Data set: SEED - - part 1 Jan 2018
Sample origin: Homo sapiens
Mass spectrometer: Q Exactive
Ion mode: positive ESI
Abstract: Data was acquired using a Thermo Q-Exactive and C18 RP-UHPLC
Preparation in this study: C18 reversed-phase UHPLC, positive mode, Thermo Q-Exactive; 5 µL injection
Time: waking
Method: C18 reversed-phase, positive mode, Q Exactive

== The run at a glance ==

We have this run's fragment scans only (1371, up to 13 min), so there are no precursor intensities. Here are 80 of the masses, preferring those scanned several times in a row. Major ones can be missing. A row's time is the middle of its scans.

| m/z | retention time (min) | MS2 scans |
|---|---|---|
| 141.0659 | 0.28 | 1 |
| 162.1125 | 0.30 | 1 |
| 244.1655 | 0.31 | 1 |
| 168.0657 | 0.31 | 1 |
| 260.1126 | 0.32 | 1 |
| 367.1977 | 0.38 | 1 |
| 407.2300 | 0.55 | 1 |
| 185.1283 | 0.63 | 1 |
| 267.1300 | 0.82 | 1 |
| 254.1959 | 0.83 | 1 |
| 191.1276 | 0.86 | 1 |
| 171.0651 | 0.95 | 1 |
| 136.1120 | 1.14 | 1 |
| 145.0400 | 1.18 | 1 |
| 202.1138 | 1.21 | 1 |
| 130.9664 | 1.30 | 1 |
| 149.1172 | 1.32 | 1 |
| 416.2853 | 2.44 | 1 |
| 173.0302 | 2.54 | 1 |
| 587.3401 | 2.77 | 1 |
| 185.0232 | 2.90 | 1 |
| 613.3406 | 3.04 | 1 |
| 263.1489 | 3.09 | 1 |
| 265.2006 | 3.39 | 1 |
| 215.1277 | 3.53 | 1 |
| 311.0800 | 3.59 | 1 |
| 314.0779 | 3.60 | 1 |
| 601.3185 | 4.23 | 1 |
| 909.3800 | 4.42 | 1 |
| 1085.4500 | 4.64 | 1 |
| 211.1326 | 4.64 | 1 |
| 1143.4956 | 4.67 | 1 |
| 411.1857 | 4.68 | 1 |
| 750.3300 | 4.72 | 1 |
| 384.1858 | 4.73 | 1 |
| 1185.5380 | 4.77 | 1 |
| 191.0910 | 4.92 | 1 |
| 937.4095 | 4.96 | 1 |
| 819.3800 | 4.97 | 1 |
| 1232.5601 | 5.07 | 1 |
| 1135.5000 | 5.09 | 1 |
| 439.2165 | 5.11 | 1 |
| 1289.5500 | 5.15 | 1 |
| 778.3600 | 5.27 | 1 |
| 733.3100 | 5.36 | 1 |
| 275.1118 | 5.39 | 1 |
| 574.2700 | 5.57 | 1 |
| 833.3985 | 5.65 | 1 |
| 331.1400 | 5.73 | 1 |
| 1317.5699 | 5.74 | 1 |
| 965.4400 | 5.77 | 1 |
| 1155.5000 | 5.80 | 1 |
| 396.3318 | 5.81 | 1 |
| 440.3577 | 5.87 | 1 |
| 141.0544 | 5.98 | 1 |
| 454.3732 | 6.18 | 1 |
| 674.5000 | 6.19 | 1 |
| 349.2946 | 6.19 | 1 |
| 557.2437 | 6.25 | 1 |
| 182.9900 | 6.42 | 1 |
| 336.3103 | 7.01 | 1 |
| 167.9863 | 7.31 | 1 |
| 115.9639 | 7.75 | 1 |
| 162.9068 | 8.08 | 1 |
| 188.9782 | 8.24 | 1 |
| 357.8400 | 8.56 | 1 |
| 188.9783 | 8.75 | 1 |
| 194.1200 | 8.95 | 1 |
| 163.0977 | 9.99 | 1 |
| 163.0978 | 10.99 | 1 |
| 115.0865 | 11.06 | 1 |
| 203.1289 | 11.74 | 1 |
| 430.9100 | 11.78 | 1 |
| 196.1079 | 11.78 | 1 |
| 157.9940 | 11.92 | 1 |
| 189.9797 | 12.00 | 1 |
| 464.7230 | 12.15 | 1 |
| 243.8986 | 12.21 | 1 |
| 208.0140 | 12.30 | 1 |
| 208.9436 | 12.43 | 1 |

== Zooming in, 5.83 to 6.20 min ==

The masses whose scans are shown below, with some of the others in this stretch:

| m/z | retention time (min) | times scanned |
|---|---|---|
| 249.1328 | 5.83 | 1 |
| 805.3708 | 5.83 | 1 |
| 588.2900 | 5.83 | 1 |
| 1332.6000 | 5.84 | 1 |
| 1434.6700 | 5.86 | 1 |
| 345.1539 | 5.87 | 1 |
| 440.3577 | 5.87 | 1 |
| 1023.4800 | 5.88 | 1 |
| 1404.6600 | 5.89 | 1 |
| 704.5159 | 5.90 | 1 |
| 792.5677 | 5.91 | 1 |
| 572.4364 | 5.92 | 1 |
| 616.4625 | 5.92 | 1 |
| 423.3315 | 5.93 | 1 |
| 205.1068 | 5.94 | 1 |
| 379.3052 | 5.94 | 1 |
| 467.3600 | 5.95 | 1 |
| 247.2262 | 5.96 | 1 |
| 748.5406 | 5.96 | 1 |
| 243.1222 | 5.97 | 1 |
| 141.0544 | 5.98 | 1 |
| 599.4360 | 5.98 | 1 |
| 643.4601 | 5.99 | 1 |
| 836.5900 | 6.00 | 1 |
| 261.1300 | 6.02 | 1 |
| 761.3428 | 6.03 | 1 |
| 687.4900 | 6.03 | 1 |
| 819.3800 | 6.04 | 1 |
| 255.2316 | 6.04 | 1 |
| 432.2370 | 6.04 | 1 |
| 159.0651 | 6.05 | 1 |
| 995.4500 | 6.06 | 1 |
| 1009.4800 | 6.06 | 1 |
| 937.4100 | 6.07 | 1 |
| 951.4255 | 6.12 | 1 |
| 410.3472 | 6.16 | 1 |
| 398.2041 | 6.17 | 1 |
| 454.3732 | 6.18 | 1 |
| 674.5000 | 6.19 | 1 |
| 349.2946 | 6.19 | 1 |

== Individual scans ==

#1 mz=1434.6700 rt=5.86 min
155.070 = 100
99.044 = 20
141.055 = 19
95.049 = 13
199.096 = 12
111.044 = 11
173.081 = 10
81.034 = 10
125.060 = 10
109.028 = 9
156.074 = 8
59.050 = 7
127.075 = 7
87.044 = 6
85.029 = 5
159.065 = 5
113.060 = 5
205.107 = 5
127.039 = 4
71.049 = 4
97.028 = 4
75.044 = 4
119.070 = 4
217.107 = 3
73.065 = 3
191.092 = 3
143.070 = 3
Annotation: Small ions: 173.081 C8H13O4+, 159.065 C7H11O4+, 155.070 C8H11O3+, 141.055 C7H9O3+, 127.075 C7H11O2+, 125.060 C7H9O2+, 113.060 C6H9O2+, 111.044 C6H7O2+, 109.028 C6H5O2+, 99.044 C5H7O2+, 95.049 C6H7O+, 87.044 C4H7O2+, 85.029 C4H5O2+, 81.034 C5H5O+, 59.050 C3H7O+. Formula: undetermined. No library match.

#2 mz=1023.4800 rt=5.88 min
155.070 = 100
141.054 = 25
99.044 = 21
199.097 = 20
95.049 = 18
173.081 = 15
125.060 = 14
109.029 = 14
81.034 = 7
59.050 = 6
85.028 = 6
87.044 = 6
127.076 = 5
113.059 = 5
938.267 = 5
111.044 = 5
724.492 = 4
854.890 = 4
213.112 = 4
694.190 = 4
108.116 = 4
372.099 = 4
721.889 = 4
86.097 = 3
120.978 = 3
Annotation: Small ions: 173.081 C8H13O4+, 155.070 C8H11O3+, 141.054 C7H9O3+, 127.076 C7H11O2+, 125.060 C7H9O2+, 109.029 C6H5O2+, 99.044 C5H7O2+, 95.049 C6H7O+, 87.044 C4H7O2+, 85.028 C4H5O2+, 81.034 C5H5O+, 59.050 C3H7O+. Formula: undetermined. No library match.

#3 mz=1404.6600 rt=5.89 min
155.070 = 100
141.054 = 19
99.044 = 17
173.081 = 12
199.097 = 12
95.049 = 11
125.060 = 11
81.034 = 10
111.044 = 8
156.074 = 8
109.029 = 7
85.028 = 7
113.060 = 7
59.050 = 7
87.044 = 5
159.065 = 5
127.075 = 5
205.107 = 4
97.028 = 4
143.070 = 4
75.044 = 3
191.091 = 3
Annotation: Small ions: 173.081 C8H13O4+, 155.070 C8H11O3+, 141.054 C7H9O3+, 125.060 C7H9O2+, 113.060 C6H9O2+, 111.044 C6H7O2+, 109.029 C6H5O2+, 99.044 C5H7O2+, 95.049 C6H7O+, 85.028 C4H5O2+, 81.034 C5H5O+, 59.050 C3H7O+. Formula: undetermined. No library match.

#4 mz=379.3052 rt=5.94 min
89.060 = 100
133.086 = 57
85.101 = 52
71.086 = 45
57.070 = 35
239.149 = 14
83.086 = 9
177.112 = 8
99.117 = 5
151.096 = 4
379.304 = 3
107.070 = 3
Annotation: [M+H]+ of C20H42O6; a weak lead is 2-[2-[2-[2-(2-decoxyethoxy)ethoxy]ethoxy]ethoxy]ethanol, CCCCCCCCCCOCCOCCOCCOCCOCCO or something close to it. Estimated probability 0.63. Class: Organooxygen compounds.
Peaks: m/z 379.304 C20H43O6+ precursor; m/z 239.149 C10H23O6+ loss of C10H20; m/z 177.112 C8H17O4+; m/z 151.096 C6H15O4+; m/z 133.086 C6H13O3+; m/z 99.117 C7H15+; m/z 89.060 C4H9O2+; m/z 85.101 C6H13+; m/z 83.086 C6H11+; m/z 71.086 C5H11+; m/z 57.070 C4H9+

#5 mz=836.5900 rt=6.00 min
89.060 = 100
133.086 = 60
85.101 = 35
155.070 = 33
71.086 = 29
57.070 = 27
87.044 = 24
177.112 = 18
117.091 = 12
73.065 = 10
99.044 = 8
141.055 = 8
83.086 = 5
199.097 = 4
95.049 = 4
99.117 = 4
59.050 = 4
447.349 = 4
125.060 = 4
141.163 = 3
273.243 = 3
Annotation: Ion C40H86NO16+, likely [M+NH4]+ of C40H82O16; structure open. Estimated probability 0.90. Class: Organooxygen compounds.
Ranked candidates for C40H82O16 [M+NH4]+: CCCCCCCCCCOCCOCCOCCOCCOCCOCCOCCOCCOCCOCCOCCOCCOCCOCCOCCO 48%; none of these 52%
Peaks: m/z 199.097 C10H15O4+; m/z 177.112 C8H17O4+; m/z 155.070 C8H11O3+; m/z 141.055 C7H9O3+; m/z 133.086 C6H13O3+; m/z 117.091 C6H13O2+; m/z 99.117 C7H15+; m/z 99.044 C5H7O2+; m/z 95.049 C6H7O+; m/z 89.060 C4H9O2+; m/z 87.044 C4H7O2+; m/z 85.101 C6H13+; m/z 83.086 C6H11+; m/z 73.065 C4H9O+; m/z 71.086 C5H11+; m/z 59.050 C3H7O+; m/z 57.070 C4H9+

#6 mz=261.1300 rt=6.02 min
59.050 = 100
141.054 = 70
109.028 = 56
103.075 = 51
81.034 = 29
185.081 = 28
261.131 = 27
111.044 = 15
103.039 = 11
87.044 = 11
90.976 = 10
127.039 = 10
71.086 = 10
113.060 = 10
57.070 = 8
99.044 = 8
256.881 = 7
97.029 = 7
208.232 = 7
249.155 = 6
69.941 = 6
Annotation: Small ions: 103.075 C5H11O2+, 81.034 C5H5O+, 71.086 C5H11+, 59.050 C3H7O+, 57.070 C4H9+. Formula: undetermined. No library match.

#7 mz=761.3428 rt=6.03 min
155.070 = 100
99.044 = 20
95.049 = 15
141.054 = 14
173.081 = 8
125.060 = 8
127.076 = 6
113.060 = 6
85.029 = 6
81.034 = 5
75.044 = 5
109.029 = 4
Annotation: Small ions: 155.070 C8H11O3+, 141.054 C7H9O3+, 127.076 C7H11O2+, 125.060 C7H9O2+, 113.060 C6H9O2+, 99.044 C5H7O2+, 95.049 C6H7O+, 85.029 C4H5O2+, 81.034 C5H5O+. Formula: undetermined. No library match.

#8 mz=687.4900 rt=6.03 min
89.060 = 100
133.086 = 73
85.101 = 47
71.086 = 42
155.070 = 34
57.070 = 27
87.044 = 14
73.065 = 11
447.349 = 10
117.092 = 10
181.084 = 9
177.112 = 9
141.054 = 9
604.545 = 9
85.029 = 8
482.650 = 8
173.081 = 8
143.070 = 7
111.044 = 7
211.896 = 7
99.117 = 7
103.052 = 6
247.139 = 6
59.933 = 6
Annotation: Ion C34H71O13+, likely [M+H]+ of C34H70O13; structure open. Estimated probability 0.92. Class: Organooxygen compounds.
Ranked candidates for C34H70O13 [M+H]+: CCCCCCCCCCOCCOCCOCCOCCOCCOCCOCCOCCOCCOCCOCCOCCO 48%; none of these 52%
Peaks: m/z 177.112 C8H17O4+; m/z 173.081 C8H13O4+; m/z 155.070 C8H11O3+; m/z 143.070 C7H11O3+; m/z 141.054 C7H9O3+; m/z 133.086 C6H13O3+; m/z 117.092 C6H13O2+; m/z 111.044 C6H7O2+; m/z 99.117 C7H15+; m/z 89.060 C4H9O2+; m/z 87.044 C4H7O2+; m/z 85.101 C6H13+; m/z 85.029 C4H5O2+; m/z 73.065 C4H9O+; m/z 71.086 C5H11+; m/z 57.070 C4H9+

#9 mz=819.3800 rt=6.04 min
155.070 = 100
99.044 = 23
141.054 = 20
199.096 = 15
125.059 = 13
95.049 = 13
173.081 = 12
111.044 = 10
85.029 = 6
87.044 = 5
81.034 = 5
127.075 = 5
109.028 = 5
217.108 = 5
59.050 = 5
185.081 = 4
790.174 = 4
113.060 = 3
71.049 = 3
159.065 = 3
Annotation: Small ions: 155.070 C8H11O3+, 141.054 C7H9O3+, 111.044 C6H7O2+, 99.044 C5H7O2+, 95.049 C6H7O+, 87.044 C4H7O2+, 85.029 C4H5O2+, 81.034 C5H5O+. Formula: undetermined. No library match.

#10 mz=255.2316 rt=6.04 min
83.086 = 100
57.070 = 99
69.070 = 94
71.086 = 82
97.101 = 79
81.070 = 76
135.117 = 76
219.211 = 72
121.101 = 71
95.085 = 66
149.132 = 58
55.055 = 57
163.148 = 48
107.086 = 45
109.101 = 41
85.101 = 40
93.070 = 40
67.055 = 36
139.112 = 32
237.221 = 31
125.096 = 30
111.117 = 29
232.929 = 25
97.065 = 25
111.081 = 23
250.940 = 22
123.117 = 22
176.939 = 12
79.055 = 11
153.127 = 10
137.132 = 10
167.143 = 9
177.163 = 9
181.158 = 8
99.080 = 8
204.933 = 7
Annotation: The ion is C16H31O2+. Estimated probability 1.00. Class: Fatty Acyls.
Peaks: m/z 237.221 C16H29O+ loss of H2O; m/z 219.211 C16H27+ loss of 2 H2O; m/z 181.158 C12H21O+ loss of C4H10O; m/z 177.163 C13H21+; m/z 167.143 C11H19O+ loss of C5H12O; m/z 153.127 C10H17O+ loss of C6H14O; m/z 139.112 C9H15O+ loss of C7H16O; m/z 137.132 C10H17+ loss of C6H14O2; m/z 135.117 C10H15+; m/z 125.096 C8H13O+ loss of C8H18O; m/z 123.117 C9H15+ loss of C7H16O2; m/z 121.101 C9H13+; m/z 111.117 C8H15+ loss of C8H16O2; m/z 111.081 C7H11O+ loss of C9H20O; m/z 109.101 C8H13+ loss of C8H18O2; m/z 107.086 C8H11+; m/z 99.080 C6H11O+ loss of C10H20O; m/z 97.101 C7H13+ loss of C9H18O2; m/z 97.065 C6H9O+ loss of C10H22O; m/z 95.085 C7H11+ loss of C9H20O2; m/z 93.070 C7H9+; m/z 85.101 C6H13+ loss of C10H18O2; m/z 83.086 C6H11+ loss of C10H20O2; m/z 81.070 C6H9+ loss of C10H22O2; m/z 79.055 C6H7+; m/z 71.086 C5H11+ loss of C11H20O2; m/z 69.070 C5H9+ loss of C11H22O2; m/z 67.055 C5H7+ loss of C11H24O2; m/z 57.070 C4H9+ loss of C12H22O2; m/z 55.055 C4H7+

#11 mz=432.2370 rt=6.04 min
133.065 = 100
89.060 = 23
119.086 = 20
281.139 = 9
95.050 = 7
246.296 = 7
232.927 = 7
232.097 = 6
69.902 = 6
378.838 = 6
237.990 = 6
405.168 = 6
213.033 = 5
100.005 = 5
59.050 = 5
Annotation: Ion C24H34NO6+, likely [M+NH4]+ of C24H30O6; structure open. Estimated probability 0.91.
Ranked candidates for C24H30O6 [M+NH4]+: Dimethyldibenzylidene sorbitol, Cc1ccc(C2OC3COC(c4ccc(C)c(C)c4)OC3C(C(O)CO)O2)cc1C 22%; Cc1ccc(C2OCC(C(O)C(O)C3COC(c4ccc(C)c(C)c4)O3)O2)cc1C 7%; CCc1ccc(C2OC3COC(c4ccc(CC)cc4)OC3C(C(O)CO)O2)cc1 6%; Cc1cc(C)cc(C2OC3COC(c4cc(C)cc(C)c4)OC3C(C(O)CO)O2)c1 5%; none of these 60%
Peaks: m/z 281.139 C15H21O5+ loss of C9H13NO; m/z 232.097 C13H14NO3+; m/z 133.065 C9H9O+; m/z 119.086 C9H11+; m/z 95.050 C6H7O+; m/z 59.050 C3H7O+

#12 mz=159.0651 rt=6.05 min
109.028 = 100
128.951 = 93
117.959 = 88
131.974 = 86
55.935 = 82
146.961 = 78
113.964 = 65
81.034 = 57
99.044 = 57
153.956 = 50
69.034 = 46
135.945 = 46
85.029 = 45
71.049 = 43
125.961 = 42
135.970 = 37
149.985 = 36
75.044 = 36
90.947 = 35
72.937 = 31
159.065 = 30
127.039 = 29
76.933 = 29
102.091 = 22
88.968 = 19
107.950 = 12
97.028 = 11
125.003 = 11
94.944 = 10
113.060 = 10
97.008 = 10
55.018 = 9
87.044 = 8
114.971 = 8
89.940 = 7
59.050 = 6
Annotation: Ion formula probably C7H11O4+. Some main peaks are unassigned, so the spectrum may be mixed.

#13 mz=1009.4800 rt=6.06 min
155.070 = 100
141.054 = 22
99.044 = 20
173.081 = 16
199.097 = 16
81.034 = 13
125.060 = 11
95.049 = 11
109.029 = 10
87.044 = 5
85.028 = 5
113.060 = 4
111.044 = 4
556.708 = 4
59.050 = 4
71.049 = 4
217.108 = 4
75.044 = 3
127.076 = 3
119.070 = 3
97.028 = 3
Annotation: Small ions: 155.070 C8H11O3+, 141.054 C7H9O3+, 125.060 C7H9O2+, 109.029 C6H5O2+, 99.044 C5H7O2+, 95.049 C6H7O+, 81.034 C5H5O+. Formula: undetermined. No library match.

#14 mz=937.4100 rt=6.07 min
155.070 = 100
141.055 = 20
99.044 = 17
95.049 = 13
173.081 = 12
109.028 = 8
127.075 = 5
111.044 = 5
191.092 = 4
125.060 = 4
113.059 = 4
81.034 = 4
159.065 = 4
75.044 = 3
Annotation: Small ions: 173.081 C8H13O4+, 155.070 C8H11O3+, 141.055 C7H9O3+, 127.075 C7H11O2+, 109.028 C6H5O2+, 99.044 C5H7O2+, 95.049 C6H7O+. Formula: undetermined. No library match.

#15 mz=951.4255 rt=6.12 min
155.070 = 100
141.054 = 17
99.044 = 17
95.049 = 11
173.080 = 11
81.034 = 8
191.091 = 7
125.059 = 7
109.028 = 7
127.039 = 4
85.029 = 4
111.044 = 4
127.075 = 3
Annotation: Small ions: 155.070 C8H11O3+, 141.054 C7H9O3+, 125.059 C7H9O2+, 109.028 C6H5O2+, 99.044 C5H7O2+, 95.049 C6H7O+, 81.034 C5H5O+. Formula: undetermined. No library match.

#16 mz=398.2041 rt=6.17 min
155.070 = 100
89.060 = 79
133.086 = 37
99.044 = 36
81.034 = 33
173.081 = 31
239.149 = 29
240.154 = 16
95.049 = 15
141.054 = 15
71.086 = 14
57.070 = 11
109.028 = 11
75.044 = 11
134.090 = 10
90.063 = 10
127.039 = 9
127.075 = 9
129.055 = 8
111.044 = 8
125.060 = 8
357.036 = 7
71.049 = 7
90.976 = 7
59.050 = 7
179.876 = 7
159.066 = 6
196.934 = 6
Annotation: Small ions: 173.081 C8H13O4+, 155.070 C8H11O3+, 141.054 C7H9O3+, 133.086 C6H13O3+, 129.055 C6H9O3+, 127.075 C7H11O2+, 127.039 C6H7O3+, 111.044 C6H7O2+, 109.028 C6H5O2+, 99.044 C5H7O2+, 95.049 C6H7O+, 89.060 C4H9O2+, 81.034 C5H5O+, 75.044 C3H7O2+, 71.086 C5H11+, 71.049 C4H7O+, 59.050 C3H7O+, 57.070 C4H9+. Formula: undetermined. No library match.

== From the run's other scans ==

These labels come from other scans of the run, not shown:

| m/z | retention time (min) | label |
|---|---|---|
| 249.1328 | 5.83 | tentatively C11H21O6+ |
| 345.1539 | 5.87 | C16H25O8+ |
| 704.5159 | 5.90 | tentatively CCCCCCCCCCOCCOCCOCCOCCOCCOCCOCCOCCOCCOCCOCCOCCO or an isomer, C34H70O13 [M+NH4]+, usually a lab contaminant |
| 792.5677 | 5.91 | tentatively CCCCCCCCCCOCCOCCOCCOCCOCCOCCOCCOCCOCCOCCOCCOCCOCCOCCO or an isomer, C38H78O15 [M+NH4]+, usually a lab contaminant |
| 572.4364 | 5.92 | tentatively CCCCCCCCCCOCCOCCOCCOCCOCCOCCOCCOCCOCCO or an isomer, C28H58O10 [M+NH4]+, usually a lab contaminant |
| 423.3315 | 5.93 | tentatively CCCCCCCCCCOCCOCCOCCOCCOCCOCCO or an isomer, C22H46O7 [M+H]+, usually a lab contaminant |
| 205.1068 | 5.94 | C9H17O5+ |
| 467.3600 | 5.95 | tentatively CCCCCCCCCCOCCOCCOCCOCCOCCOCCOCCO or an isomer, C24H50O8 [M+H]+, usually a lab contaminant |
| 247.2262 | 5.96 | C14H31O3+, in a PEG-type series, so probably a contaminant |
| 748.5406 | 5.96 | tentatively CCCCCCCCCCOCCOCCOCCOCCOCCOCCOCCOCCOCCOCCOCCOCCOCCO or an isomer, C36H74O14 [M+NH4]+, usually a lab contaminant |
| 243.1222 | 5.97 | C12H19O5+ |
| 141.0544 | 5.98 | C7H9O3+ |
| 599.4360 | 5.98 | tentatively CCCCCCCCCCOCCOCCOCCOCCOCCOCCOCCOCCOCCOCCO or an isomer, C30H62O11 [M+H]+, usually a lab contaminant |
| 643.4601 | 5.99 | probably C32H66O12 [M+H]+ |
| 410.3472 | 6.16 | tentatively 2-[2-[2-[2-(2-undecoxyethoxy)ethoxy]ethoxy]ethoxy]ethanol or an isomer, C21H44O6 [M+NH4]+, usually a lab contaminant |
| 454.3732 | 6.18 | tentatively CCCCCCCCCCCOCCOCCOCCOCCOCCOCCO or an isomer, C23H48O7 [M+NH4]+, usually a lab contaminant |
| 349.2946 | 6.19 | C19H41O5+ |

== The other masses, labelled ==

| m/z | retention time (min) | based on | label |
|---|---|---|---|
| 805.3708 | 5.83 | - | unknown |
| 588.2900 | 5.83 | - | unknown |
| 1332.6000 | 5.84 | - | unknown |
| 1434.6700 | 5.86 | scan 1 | unknown |
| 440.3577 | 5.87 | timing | probably [M+NH4]+ of the molecule that gives 423.3315 (tentatively CCCCCCCCCCOCCOCCOCCOCCOCCOCCO or an isomer), usually a lab contaminant |
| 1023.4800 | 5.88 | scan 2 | unknown |
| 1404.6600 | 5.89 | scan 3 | unknown |
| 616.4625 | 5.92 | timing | probably [M+NH4]+ of the molecule that gives 599.4360 (tentatively CCCCCCCCCCOCCOCCOCCOCCOCCOCCOCCOCCOCCOCCO or an isomer), usually a lab contaminant |
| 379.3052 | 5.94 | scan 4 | tentatively 2-[2-[2-[2-(2-decoxyethoxy)ethoxy]ethoxy]ethoxy]ethanol or an isomer, C20H42O6 [M+H]+, usually a lab contaminant |
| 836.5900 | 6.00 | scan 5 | probably C40H82O16 [M+NH4]+ |
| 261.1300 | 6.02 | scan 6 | unknown |
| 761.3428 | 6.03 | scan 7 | unknown |
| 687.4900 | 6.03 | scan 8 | probably C34H70O13 [M+H]+ |
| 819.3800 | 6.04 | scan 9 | unknown |
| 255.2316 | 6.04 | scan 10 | C16H31O2+ |
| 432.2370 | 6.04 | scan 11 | probably C24H30O6 [M+NH4]+ |
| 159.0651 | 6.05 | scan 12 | tentatively C7H11O4+ (the spectrum may be mixed) |
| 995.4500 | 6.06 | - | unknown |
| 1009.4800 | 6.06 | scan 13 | unknown |
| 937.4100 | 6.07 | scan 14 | unknown |
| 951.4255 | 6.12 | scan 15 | unknown |
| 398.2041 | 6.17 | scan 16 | unknown |
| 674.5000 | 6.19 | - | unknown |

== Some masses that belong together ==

- At 5.93 min, 2 masses probably come from one molecule, tentatively CCCCCCCCCCOCCOCCOCCOCCOCCOCCO or an isomer (C22H46O7), usually a lab contaminant: 423.3315 [M+H]+ and 440.3577 [M+NH4]+.
- At 5.98 min, 2 masses probably come from one molecule, tentatively CCCCCCCCCCOCCOCCOCCOCCOCCOCCOCCOCCOCCOCCO or an isomer (C30H62O11), usually a lab contaminant: 599.4360 [M+H]+ and 616.4625 [M+NH4]+.